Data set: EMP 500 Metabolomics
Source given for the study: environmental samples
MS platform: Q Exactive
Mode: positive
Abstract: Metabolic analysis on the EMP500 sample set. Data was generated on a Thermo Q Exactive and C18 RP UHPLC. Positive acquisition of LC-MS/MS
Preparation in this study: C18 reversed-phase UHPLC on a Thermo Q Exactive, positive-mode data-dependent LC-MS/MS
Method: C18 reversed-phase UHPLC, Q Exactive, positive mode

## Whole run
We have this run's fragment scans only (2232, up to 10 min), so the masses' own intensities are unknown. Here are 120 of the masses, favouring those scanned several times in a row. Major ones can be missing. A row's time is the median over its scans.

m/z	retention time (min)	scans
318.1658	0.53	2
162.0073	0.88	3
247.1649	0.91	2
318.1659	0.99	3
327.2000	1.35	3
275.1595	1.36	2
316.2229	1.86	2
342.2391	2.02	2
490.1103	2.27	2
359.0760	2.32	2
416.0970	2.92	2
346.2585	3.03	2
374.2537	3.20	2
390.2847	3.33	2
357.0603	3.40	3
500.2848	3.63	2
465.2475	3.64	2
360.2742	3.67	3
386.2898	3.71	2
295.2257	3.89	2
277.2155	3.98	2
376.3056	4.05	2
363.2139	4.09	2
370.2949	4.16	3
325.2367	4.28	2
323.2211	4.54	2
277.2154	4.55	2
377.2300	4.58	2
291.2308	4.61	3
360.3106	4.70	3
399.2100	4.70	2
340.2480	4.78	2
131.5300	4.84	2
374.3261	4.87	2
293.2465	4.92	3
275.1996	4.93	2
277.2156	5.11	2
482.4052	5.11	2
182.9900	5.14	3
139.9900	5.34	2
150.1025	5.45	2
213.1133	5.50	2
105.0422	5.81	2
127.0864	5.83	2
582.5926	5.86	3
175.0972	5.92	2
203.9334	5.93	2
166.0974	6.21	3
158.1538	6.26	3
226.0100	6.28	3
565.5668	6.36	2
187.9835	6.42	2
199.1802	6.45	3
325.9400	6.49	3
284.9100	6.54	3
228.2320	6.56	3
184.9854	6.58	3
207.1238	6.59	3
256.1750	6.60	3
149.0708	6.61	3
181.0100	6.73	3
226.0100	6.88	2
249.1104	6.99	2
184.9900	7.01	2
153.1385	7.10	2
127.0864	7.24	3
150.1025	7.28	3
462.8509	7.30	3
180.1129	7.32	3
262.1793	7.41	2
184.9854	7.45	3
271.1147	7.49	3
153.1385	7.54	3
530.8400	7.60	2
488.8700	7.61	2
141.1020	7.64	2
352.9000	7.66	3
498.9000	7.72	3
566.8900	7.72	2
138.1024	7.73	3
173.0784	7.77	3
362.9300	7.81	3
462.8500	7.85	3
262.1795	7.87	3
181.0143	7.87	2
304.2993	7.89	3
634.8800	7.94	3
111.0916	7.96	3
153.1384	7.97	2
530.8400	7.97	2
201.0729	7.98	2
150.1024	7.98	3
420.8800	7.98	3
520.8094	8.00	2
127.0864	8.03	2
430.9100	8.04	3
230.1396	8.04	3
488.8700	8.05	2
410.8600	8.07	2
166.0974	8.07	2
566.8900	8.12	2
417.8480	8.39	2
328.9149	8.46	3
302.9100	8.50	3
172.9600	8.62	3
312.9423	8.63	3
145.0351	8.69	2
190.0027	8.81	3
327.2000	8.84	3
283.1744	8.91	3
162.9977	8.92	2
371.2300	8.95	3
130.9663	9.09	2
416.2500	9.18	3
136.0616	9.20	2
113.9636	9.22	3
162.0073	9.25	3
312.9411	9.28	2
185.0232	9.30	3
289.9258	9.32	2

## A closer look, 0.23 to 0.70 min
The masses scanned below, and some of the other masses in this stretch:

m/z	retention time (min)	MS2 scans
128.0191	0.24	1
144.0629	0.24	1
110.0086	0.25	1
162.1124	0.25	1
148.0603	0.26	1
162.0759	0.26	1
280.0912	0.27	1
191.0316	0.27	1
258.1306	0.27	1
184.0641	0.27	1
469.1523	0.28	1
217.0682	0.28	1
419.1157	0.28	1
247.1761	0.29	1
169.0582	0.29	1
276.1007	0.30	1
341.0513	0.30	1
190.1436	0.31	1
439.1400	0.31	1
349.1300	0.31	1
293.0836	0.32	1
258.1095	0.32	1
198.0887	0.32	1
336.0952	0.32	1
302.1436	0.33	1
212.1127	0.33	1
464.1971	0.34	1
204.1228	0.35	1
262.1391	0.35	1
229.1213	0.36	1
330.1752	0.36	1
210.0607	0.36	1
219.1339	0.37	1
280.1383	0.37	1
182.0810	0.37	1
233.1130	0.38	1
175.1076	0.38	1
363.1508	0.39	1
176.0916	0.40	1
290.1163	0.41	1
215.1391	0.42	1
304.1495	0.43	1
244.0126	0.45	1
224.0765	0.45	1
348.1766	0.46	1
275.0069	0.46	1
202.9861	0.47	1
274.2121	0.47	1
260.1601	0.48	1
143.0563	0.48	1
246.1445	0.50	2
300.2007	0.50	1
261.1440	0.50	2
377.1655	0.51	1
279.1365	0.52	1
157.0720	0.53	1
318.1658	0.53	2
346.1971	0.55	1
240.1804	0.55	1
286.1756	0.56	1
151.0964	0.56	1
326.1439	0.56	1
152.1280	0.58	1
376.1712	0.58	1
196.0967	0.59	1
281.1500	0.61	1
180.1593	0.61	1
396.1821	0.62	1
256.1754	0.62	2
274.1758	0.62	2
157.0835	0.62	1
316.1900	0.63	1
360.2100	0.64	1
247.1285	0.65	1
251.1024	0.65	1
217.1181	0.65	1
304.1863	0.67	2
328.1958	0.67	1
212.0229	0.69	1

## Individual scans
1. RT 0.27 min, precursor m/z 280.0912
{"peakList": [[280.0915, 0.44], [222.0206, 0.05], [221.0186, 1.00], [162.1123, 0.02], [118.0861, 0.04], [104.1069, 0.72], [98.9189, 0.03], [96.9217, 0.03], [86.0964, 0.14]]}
Best structure, with high confidence: Glycero-3-phosphocholine, C[N+](C)(C)CCOP(=O)([O-])OCC(O)CO (C8H20NO6P, [M+Na]+). Class: Glycerophospholipids.
Fragment ions: 86.0964 = C5H12N+ | 104.1069 = C5H14NO+ choline | 221.0186 = C5H11NaO6P+ from *CCOP(=O)([O-])OCC(O)CO | 280.0915 = C8H20NNaO6P+ (precursor)
Possible structures for C8H20NO6P [M+Na]+ (probability): Glycero-3-phosphocholine, C[N+](C)(C)CCOP(=O)([O-])OCC(O)CO: 0.98 | none of these: 0.02

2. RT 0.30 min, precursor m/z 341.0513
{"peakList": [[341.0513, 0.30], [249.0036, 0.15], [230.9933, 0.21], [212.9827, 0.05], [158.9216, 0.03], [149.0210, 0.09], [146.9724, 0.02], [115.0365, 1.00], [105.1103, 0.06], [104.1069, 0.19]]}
[M+Na]+ of C9H18O10S; a weak lead is O=S(=O)(O)CC1OC(OCC(O)CO)C(O)C(O)C1O or something close to it. Class: Glycerolipids.
Fragment ions: 115.0365 = C3H8NaO3+ | 249.0036 = C6H10NaO7S+ (C3H8O3 lost) | 341.0513 = C9H18NaO10S+ (precursor)

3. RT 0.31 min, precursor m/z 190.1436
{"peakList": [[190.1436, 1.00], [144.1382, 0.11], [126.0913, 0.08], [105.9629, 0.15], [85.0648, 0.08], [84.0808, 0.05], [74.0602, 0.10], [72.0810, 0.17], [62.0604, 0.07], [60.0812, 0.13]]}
Composition C9H20NO3+; not identified further.
Fragment ions: 60.0812 = C3H10N+ | 62.0604 = C2H8NO+ | 72.0810 = C4H10N+ | 74.0602 = C3H8NO+ | 84.0808 = C5H10N+ | 85.0648 = C5H9O+ | 126.0913 = C7H12NO+ | 144.1382 = C8H18NO+ (CH2O2 lost) | 190.1436 = C9H20NO3+ (precursor)

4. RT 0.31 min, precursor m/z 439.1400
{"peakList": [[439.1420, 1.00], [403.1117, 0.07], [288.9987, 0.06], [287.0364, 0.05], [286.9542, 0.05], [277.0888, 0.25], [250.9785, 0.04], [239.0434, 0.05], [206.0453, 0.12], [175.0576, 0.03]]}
Best ion formula, uncertain: C15H28NaO13+. This scan alone may not settle the call.

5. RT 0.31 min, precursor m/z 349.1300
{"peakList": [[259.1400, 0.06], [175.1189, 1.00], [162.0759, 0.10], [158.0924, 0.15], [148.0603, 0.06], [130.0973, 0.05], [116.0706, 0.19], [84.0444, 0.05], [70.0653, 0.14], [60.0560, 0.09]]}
Small ions: 116.0706 C5H10NO2+, 84.0444 C4H6NO+, 70.0653 C4H8N+.

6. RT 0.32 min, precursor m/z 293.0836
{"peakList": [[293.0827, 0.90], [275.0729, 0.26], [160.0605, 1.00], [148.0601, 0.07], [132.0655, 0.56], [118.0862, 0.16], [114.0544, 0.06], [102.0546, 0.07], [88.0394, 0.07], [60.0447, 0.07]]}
Precursor loses H2O to 275.0729. Small ions: 132.0655 C5H10NO3+, 118.0862 C5H12NO2+, 114.0544 C5H8NO2+, 102.0546 C4H8NO2+, 88.0394 C3H6NO2+, 60.0447 C2H6NO+.

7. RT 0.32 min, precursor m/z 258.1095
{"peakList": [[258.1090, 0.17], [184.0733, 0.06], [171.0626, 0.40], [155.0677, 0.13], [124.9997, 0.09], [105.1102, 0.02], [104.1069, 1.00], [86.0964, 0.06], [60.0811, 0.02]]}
Comes out with scan 1, and together they fit one molecule, C8H20NO6P, as [M+Na]+ there and [M+H]+ here. That would make the ion C8H21NO6P+.
Fragment ions: 86.0964 = C5H12N+ | 104.1069 = C5H14NO+ | 124.9997 = C2H6O4P+ | 184.0733 = C5H15NO4P+ (C3H6O2 lost) | 258.1090 = C8H21NO6P+ (precursor)

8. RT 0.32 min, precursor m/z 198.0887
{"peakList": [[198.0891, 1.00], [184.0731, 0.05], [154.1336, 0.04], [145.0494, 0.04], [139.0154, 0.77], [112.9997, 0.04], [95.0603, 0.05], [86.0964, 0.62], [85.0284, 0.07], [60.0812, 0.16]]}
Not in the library, but it fragments like Phosphocholine (C[N+](C)(C)CCOP(=O)([O-])O) offset by +14.0157 = +CH2. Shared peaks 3, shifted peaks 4. Likely C6H16NO4P, observed as [M+H]+. The scaffold is a hypothesis.
Fragment ions: 60.0812 = C3H10N+ | 86.0964 = C5H12N+ | 112.9997 = CH6O4P+ (C5H11N lost) | 139.0154 = C3H8O4P+ (C3H9N lost) | 198.0891 = C6H17NO4P+ (precursor)

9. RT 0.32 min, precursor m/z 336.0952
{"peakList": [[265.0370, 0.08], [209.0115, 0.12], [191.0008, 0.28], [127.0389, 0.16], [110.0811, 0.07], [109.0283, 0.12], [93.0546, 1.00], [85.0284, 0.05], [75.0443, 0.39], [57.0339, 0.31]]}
Appears at about the same time as scan 2, and the two masses fit one molecule, C9H18O10S, as [M+Na]+ there and [M+NH4]+ here. [M+NH4]+ of C9H18O10S; a weak lead is O=S(=O)(O)CC1OC(OCC(O)CO)C(O)C(O)C1O or something close to it. Class: Glycerolipids.
Fragment ions: 57.0339 = C3H5O+ | 75.0443 = C3H7O2+ | 85.0284 = C4H5O2+ | 93.0546 = C3H9O3+ | 109.0283 = C6H5O2+ | 127.0389 = C6H7O3+ | 191.0008 = C6H7O5S+ | 209.0115 = C6H9O6S+ | 265.0370 = C9H13O7S+

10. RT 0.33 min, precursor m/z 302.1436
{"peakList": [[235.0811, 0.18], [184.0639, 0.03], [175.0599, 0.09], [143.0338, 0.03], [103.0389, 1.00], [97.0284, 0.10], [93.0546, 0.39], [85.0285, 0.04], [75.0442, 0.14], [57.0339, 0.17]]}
Likely formula C10H20O9 ([M+NH4]+, ion C10H24NO9+).
Fragment ions: 57.0339 = C3H5O+ | 75.0442 = C3H7O2+ | 85.0285 = C4H5O2+ | 93.0546 = C3H9O3+ | 97.0284 = C5H5O2+ | 103.0389 = C4H7O3+ | 175.0599 = C7H11O5+ | 235.0811 = C9H15O7+

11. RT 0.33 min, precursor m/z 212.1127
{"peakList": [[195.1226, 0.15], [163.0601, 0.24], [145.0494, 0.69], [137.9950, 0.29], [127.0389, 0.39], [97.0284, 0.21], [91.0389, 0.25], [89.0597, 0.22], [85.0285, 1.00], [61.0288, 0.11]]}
Likely formula C7H14O6 ([M+NH4]+, ion C7H18NO6+). Class: Organooxygen compounds.
Fragment ions: 61.0288 = C2H5O2+ | 85.0285 = C4H5O2+ | 89.0597 = C4H9O2+ | 91.0389 = C3H7O3+ | 97.0284 = C5H5O2+ | 127.0389 = C6H7O3+ | 145.0494 = C6H9O4+ | 163.0601 = C6H11O5+
Possible structures for C7H14O6 [M+NH4]+ (probability): Methyl beta-galactoside, COC1OC(CO)C(O)C(O)C1O: 0.48 | 1-(5-hydroxy-4-methoxy-1,3-dioxan-2-yl)ethane-1,2-diol, COC1OC(C(O)CO)OCC1O: 0.11 | none of these: 0.41

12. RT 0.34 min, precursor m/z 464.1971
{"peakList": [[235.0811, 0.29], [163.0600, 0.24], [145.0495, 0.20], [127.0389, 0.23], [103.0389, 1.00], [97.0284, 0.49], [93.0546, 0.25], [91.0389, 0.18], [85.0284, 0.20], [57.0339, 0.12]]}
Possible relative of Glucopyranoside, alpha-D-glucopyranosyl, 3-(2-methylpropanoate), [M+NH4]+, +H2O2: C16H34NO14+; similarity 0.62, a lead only. Tentative formulas, best first: C16H34NO14+, score 0.43. Small ions: 103.0389 C4H7O3+, 93.0546 C3H9O3+, 91.0389 C3H7O3+, 85.0284 C4H5O2+, 57.0339 C3H5O+.

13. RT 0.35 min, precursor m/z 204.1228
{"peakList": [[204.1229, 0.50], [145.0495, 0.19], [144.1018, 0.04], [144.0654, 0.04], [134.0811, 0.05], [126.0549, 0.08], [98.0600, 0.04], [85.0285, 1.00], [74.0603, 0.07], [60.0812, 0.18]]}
Composition C9H18NO4+; not identified further. Class: Carboxylic acids and derivatives.
Fragment ions: 60.0812 = C3H10N+ | 74.0603 = C3H8NO+ | 85.0285 = C4H5O2+ | 126.0549 = C6H8NO2+ | 134.0811 = C5H12NO3+ (C4H6O lost) | 145.0495 = C6H9O4+ (C3H9N lost) | 204.1229 = C9H18NO4+ (precursor)

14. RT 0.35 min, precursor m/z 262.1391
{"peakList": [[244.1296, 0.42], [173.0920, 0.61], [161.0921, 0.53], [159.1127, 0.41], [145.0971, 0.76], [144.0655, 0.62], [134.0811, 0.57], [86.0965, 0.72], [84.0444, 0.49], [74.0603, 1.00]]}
Likely formula C10H19N3O5 ([M+H]+, ion C10H20N3O5+).
Fragment ions: 74.0603 = C3H8NO+ | 84.0444 = C4H6NO+ | 86.0965 = C5H12N+ | 134.0811 = C5H12NO3+ | 144.0655 = C6H10NO3+ | 145.0971 = C6H13N2O2+ | 159.1127 = C7H15N2O2+ | 161.0921 = C6H13N2O3+ | 173.0920 = C7H13N2O3+ (C3H7NO2 lost) | 244.1296 = C10H18N3O4+ (H2O lost)

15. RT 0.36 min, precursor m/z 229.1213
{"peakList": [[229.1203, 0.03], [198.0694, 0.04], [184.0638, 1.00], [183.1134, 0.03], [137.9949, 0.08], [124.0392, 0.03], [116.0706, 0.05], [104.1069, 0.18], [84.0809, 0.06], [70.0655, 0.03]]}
Precursor loses C2H7N to 184.0638. Small ions: 104.1069 C5H14NO+, 84.0809 C5H10N+.

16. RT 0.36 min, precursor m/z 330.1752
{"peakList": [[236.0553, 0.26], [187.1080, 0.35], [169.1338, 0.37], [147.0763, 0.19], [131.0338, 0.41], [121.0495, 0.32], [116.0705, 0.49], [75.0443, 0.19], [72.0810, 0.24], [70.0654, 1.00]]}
Small ions: 147.0763 C5H11N2O3+, 116.0705 C5H10NO2+, 75.0443 C3H7O2+, 72.0810 C4H10N+, 70.0654 C4H8N+.

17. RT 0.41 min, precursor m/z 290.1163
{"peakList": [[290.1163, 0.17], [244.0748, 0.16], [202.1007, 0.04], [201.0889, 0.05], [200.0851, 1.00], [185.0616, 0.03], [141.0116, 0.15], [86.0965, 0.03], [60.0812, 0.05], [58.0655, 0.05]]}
Tentative formulas, best first: C11H20N3O4S+, score 0.42. Precursor loses C2H6O to 244.0748.

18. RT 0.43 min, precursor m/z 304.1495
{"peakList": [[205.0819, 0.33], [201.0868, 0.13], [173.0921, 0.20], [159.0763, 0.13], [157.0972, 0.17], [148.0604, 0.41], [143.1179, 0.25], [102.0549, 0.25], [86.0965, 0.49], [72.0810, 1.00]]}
[M+H]+ of C12H21N3O6; a weak lead is Val-Gly-Glu, CC(C)C(N)C(=O)NCC(=O)NC(CCC(=O)O)C(=O)O or something close to it.
Fragment ions: 72.0810 = C4H10N+ | 86.0965 = C5H12N+ | 102.0549 = C4H8NO2+ | 143.1179 = C7H15N2O+ | 148.0604 = C5H10NO4+ | 157.0972 = C7H13N2O2+ | 159.0763 = C6H11N2O3+ | 173.0921 = C7H13N2O3+ | 201.0868 = C8H13N2O4+ | 205.0819 = C7H13N2O5+ (C5H9NO lost)

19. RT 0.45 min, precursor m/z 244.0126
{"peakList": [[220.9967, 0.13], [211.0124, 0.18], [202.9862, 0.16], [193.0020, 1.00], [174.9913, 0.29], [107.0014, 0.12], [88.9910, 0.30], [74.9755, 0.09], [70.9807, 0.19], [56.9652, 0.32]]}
Reads as calcium adduct ion (CaC7H10NO6+).

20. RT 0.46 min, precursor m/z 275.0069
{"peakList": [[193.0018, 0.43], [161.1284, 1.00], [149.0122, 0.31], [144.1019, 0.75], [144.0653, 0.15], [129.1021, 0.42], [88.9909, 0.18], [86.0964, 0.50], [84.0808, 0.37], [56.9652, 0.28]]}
Likely inorganic or metal-containing ion. This scan alone may not settle the call.

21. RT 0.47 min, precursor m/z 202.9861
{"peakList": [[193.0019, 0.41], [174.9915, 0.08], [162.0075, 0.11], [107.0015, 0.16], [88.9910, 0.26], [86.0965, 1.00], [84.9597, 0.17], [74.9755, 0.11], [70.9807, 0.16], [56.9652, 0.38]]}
Reads as calcium adduct ion (CaC5H7O6+).

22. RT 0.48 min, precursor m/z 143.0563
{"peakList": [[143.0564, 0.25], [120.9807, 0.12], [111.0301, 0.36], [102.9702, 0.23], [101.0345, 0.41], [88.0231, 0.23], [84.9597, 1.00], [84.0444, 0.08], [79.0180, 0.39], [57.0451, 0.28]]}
Precursor loses CH4O to 111.0301. Small ions: 101.0345 C3H5N2O2+, 84.0444 C4H6NO+, 57.0451 C2H5N2+.

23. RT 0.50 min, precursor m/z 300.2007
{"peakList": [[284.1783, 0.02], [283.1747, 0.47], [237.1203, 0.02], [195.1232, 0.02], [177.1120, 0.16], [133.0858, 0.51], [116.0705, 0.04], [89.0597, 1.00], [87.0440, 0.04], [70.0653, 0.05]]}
Best structure, with high confidence: Hexaethylene glycol, OCCOCCOCCOCCOCCOCCO (C12H26O7, [M+NH4]+). Class: Organooxygen compounds.
Fragment ions: 87.0440 = C4H7O2+ | 89.0597 = C4H9O2+ from *CCOCCO | 133.0858 = C6H13O3+ from *CCOCCOCCO | 283.1747 = C12H27O7+ (NH3 lost)
Possible structures for C12H26O7 [M+NH4]+ (probability): Hexaethylene glycol, OCCOCCOCCOCCOCCOCCO: 0.94 | none of these: 0.06

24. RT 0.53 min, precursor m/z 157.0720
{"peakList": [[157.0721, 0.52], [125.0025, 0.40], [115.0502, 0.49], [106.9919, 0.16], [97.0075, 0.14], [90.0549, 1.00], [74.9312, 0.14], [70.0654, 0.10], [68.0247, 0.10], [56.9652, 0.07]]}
Best ion formula, uncertain: C5H9N4O2+.
Fragment ions: 70.0654 = C4H8N+ (CHN3O2 lost) | 90.0549 = C3H8NO2+ (C2HN3 lost) | 115.0502 = C4H7N2O2+ (CH2N2 lost) | 157.0721 = C5H9N4O2+ (precursor)

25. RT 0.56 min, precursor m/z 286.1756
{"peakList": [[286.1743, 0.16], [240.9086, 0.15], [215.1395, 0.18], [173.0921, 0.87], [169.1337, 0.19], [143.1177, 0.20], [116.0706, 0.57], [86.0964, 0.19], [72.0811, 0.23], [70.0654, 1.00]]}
Likely formula C13H23N3O4 ([M+H]+, ion C13H24N3O4+). Class: Carboxylic acids and derivatives.
Fragment ions: 70.0654 = C4H8N+ | 72.0811 = C4H10N+ | 86.0964 = C5H12N+ | 116.0706 = C5H10NO2+ | 143.1177 = C7H15N2O+ | 169.1337 = C9H17N2O+ | 173.0921 = C7H13N2O3+ | 215.1395 = C10H19N2O3+ (C3H5NO lost) | 286.1743 = C13H24N3O4+ (precursor)

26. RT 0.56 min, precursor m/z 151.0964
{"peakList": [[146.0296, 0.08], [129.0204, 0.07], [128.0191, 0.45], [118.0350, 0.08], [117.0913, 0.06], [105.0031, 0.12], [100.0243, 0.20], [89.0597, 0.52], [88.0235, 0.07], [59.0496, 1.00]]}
Likely formula C6H14O4 ([M+H]+, ion C6H15O4+). Class: Organooxygen compounds.
Fragment ions: 59.0496 = C3H7O+ (C3H8O3 lost) | 89.0597 = C4H9O2+ (C2H6O2 lost)
Possible structures for C6H14O4 [M+H]+ (probability): Triethylene glycol, OCCOCCOCCO: 0.52 | none of these: 0.48

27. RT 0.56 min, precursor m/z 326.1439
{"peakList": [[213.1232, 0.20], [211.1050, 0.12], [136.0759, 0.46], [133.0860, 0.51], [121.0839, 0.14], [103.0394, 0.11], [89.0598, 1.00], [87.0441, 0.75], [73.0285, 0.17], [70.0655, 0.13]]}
Tentative formulas, best first: C12H24NO9+, score 0.61. If C12H24NO9+: assigned product ions: 133.0860 C6H13O3+, 103.0394 C4H7O3+, 89.0598 C4H9O2+, 87.0441 C4H7O2+, 73.0285 C3H5O2+.

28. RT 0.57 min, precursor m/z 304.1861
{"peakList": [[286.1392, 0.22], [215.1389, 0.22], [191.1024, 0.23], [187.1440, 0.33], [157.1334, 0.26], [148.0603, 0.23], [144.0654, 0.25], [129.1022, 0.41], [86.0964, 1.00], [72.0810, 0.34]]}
Likely formula C13H25N3O5 ([M+H]+, ion C13H26N3O5+). Class: Polypeptides.
Fragment ions: 72.0810 = C4H10N+ | 86.0964 = C5H12N+ | 129.1022 = C6H13N2O+ | 144.0654 = C6H10NO3+ | 148.0603 = C5H10NO4+ | 157.1334 = C8H17N2O+ | 187.1440 = C9H19N2O2+ | 191.1024 = C7H15N2O4+ | 215.1389 = C10H19N2O3+ (C3H7NO2 lost)

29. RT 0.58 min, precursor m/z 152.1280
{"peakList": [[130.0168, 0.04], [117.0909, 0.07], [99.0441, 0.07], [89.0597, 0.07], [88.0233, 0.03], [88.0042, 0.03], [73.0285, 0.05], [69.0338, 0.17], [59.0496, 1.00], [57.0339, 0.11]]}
Likely formula C6H14O3 ([M+NH4]+, ion C6H18NO3+). Class: Organooxygen compounds.
Fragment ions: 57.0339 = C3H5O+ | 59.0496 = C3H7O+ | 69.0338 = C4H5O+ | 73.0285 = C3H5O2+ | 89.0597 = C4H9O2+ | 117.0909 = C6H13O2+ (H2O + NH3 lost)

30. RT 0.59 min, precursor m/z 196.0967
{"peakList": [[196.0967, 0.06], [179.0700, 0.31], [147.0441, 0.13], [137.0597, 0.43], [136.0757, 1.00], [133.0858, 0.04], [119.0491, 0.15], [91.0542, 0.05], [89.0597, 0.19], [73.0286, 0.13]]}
Level 2: Tyrosine methyl ester | C10H13NO3 | [M+H]+ | COC(=O)C(N)Cc1ccc(O)cc1. Belongs to Organic acids and derivatives / Carboxylic acids and derivatives.
Fragment ions: 91.0542 = C7H7+ benzyl/tropylium | 119.0491 = C8H7O+ (C2H7NO2 lost) | 136.0757 = C8H10NO+ tyrosine immonium | 137.0597 = C8H9O2+ (C2H5NO lost) | 147.0441 = C9H7O2+ | 179.0700 = C10H11O3+ (NH3 lost) | 196.0967 = C10H14NO3+ (precursor)

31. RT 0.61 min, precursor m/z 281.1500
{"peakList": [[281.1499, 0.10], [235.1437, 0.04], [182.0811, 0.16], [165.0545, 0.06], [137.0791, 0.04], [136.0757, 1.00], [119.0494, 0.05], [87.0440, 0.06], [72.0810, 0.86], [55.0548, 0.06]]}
[M+H]+ of C14H20N2O4; a weak lead is Val-Tyr, CC(C)C(N)C(=O)NC(Cc1ccc(O)cc1)C(=O)O or something close to it. Class: Carboxylic acids and derivatives.
Fragment ions: 55.0548 = C4H7+ | 72.0810 = C4H10N+ | 87.0440 = C4H7O2+ | 119.0494 = C8H7O+ | 136.0757 = C8H10NO+ | 165.0545 = C9H9O3+ | 182.0811 = C9H12NO3+ (C5H9NO lost) | 281.1499 = C14H21N2O4+ (precursor)
Possible structures for C14H20N2O4 [M+H]+ (probability): Val-Tyr, CC(C)C(N)C(=O)NC(Cc1ccc(O)cc1)C(=O)O: 0.22 | Tyrosyl-Valine, CC(C)C(NC(=O)C(N)Cc1ccc(O)cc1)C(=O)O: 0.05 | none of these: 0.73

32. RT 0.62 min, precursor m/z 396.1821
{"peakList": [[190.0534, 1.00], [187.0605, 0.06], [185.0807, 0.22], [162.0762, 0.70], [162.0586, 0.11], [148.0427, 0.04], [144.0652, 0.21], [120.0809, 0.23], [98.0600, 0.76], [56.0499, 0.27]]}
Tentative formulas, best first: C20H30NO5S+, score 0.43. Small ions: 144.0652 C6H10NO3+, 120.0809 C8H10N+, 56.0499 C3H6N+.

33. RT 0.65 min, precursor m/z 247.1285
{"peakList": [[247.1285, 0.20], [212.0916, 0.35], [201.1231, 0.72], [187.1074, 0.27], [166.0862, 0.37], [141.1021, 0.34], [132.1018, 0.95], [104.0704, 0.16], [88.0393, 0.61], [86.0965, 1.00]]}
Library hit: aspartylleucine; C10H18N2O5; [M+H]+; CC(C)CC(NC(=O)C(N)CC(=O)O)C(=O)O. Regioisomers cannot be ruled out by MS2. Belongs to Organic acids and derivatives / Carboxylic acids and derivatives.
Fragment ions: 86.0965 = C5H12N+ | 88.0393 = C3H6NO2+ | 132.1018 = C6H14NO2+ | 141.1021 = C7H13N2O+ | 166.0862 = C9H12NO2+ | 187.1074 = C8H15N2O3+ (C2H4O2 lost) | 201.1231 = C9H17N2O3+ (CH2O2 lost) | 212.0916 = C10H14NO4+ (H2O + NH3 lost) | 247.1285 = C10H19N2O5+ (precursor)

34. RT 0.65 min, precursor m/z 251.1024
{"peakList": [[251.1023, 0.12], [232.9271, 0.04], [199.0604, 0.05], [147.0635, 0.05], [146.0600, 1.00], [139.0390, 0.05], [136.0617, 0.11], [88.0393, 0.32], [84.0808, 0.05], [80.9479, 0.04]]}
Likely formula C12H14N2O4 ([M+H]+, ion C12H15N2O4+).
Fragment ions: 84.0808 = C5H10N+ | 88.0393 = C3H6NO2+ | 139.0390 = C7H7O3+ | 146.0600 = C9H8NO+ | 251.1023 = C12H15N2O4+ (precursor)
Possible structures for C12H14N2O4 [M+H]+ (probability): COC(=O)C(N)CC1(O)C(=O)Nc2ccccc21 (in silico): 0.10 | none of these: 0.90

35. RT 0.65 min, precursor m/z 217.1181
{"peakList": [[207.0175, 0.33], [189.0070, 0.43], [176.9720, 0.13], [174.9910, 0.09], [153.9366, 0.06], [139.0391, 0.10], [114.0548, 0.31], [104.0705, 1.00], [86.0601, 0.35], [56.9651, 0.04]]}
Likely formula C9H16N2O4 ([M+H]+, ion C9H17N2O4+). Class: Carboxylic acids and derivatives.
Fragment ions: 86.0601 = C4H8NO+ | 104.0705 = C4H10NO2+ | 114.0548 = C5H8NO2+ | 139.0391 = C7H7O3+
Possible structures for C9H16N2O4 [M+H]+ (probability): methyl (2S)-2-[[(2S)-2-acetamidopropanoyl]amino]propanoate, COC(=O)C(C)NC(=O)C(C)NC(C)=O: 0.38 | 4-(3-acetamidopropanoylamino)butanoic acid, CC(=O)NCCC(=O)NCCCC(=O)O (in silico): 0.03 | none of these: 0.59

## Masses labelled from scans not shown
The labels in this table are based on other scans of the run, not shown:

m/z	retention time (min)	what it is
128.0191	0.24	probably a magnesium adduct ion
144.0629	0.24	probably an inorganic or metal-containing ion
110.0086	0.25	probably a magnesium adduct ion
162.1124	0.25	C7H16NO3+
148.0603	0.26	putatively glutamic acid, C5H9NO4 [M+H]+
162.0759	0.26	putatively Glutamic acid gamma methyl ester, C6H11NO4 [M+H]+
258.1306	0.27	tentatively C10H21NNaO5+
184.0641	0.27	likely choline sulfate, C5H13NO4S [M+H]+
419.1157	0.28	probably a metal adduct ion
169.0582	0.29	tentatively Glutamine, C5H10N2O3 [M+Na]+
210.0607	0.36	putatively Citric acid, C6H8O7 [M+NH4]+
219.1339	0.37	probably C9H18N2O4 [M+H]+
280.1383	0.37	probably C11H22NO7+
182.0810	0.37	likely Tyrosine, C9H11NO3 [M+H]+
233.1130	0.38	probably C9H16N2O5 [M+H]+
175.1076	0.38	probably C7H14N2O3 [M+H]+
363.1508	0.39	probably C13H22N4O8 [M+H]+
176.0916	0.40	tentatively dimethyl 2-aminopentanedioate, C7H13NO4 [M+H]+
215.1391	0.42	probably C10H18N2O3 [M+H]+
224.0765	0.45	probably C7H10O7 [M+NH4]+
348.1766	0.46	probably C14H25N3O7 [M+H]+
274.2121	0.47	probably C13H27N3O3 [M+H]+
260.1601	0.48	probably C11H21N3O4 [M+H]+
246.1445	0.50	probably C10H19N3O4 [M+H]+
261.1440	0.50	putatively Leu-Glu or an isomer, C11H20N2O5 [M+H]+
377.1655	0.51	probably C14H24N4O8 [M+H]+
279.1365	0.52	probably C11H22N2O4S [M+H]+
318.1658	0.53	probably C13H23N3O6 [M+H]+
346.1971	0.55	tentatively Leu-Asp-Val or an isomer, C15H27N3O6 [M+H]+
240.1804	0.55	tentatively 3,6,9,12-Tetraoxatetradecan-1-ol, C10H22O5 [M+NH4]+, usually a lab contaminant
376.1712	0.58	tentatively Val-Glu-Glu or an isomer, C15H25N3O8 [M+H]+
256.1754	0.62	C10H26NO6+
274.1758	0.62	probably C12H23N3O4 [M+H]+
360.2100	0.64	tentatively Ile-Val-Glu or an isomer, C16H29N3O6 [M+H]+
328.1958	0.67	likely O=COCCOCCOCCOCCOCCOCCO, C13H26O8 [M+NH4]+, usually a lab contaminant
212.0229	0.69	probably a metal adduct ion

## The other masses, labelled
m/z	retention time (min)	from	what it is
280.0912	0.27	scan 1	Glycero-3-phosphocholine, C8H20NO6P [M+Na]+
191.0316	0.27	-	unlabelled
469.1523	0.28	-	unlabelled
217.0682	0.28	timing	probably [M+Na]+ of the molecule that gives 212.1127 (C7H14O6)
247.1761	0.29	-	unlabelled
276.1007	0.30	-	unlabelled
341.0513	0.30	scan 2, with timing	probably [M+Na]+ of the molecule that gives 336.0952 (tentatively O=S(=O)(O)CC1OC(OCC(O)CO)C(O)C(O)C1O or an isomer)
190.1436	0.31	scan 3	C9H20NO3+
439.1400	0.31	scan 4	tentatively C15H28NaO13+
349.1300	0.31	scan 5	unlabelled
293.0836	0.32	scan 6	unlabelled
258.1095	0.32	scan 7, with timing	probably [M+H]+ of the molecule that gives 280.0912 (Glycero-3-phosphocholine)
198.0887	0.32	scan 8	probably C6H16NO4P [M+H]+
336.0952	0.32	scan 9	tentatively O=S(=O)(O)CC1OC(OCC(O)CO)C(O)C(O)C1O or an isomer, C9H18O10S [M+NH4]+
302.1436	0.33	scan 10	probably C10H20O9 [M+NH4]+
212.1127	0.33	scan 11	probably C7H14O6 [M+NH4]+
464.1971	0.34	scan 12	unlabelled
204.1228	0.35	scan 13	C9H18NO4+
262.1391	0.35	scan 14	probably C10H19N3O5 [M+H]+
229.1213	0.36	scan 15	unlabelled
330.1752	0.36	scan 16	unlabelled
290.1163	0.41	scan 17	unlabelled
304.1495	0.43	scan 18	tentatively Val-Gly-Glu or an isomer, C12H21N3O6 [M+H]+
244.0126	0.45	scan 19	probably a calcium adduct ion
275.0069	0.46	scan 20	probably an inorganic or metal-containing ion
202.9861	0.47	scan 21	probably a calcium adduct ion
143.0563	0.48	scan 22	unlabelled
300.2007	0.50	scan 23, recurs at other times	Hexaethylene glycol, C12H26O7 [M+NH4]+, usually a lab contaminant (perhaps background, or a peak's tail)
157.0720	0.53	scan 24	tentatively C5H9N4O2+
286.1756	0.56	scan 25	probably C13H23N3O4 [M+H]+
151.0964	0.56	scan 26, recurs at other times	probably C6H14O4 [M+H]+ (perhaps background, or a peak's tail)
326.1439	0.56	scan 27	unlabelled
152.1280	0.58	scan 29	probably C6H14O3 [M+NH4]+
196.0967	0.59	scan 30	putatively Tyrosine methyl ester, C10H13NO3 [M+H]+
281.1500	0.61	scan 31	tentatively Val-Tyr or an isomer, C14H20N2O4 [M+H]+
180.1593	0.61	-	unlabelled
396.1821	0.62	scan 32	unlabelled
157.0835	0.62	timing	probably [M+Na]+ of the molecule that gives 152.1280 (C6H14O3)
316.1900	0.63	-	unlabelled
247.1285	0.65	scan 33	putatively aspartylleucine or an isomer, C10H18N2O5 [M+H]+
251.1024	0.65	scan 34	probably C12H14N2O4 [M+H]+
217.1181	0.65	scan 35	probably C9H16N2O4 [M+H]+
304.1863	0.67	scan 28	probably C13H25N3O5 [M+H]+

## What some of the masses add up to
- At 0.27 min, 2 masses probably come from one molecule, Glycero-3-phosphocholine (C8H20NO6P): 280.0912 [M+Na]+ and 258.1095 [M+H]+.
- At 0.32 min, 2 masses probably come from one molecule, tentatively O=S(=O)(O)CC1OC(OCC(O)CO)C(O)C(O)C1O or an isomer (C9H18O10S): 336.0952 [M+NH4]+ and 341.0513 [M+Na]+.
- At 0.33 min, 2 masses probably come from one molecule, C7H14O6: 212.1127 [M+NH4]+ and 217.0682 [M+Na]+.
- At 0.58 min, 2 masses probably come from one molecule, C6H14O3: 152.1280 [M+NH4]+ and 157.0835 [M+Na]+.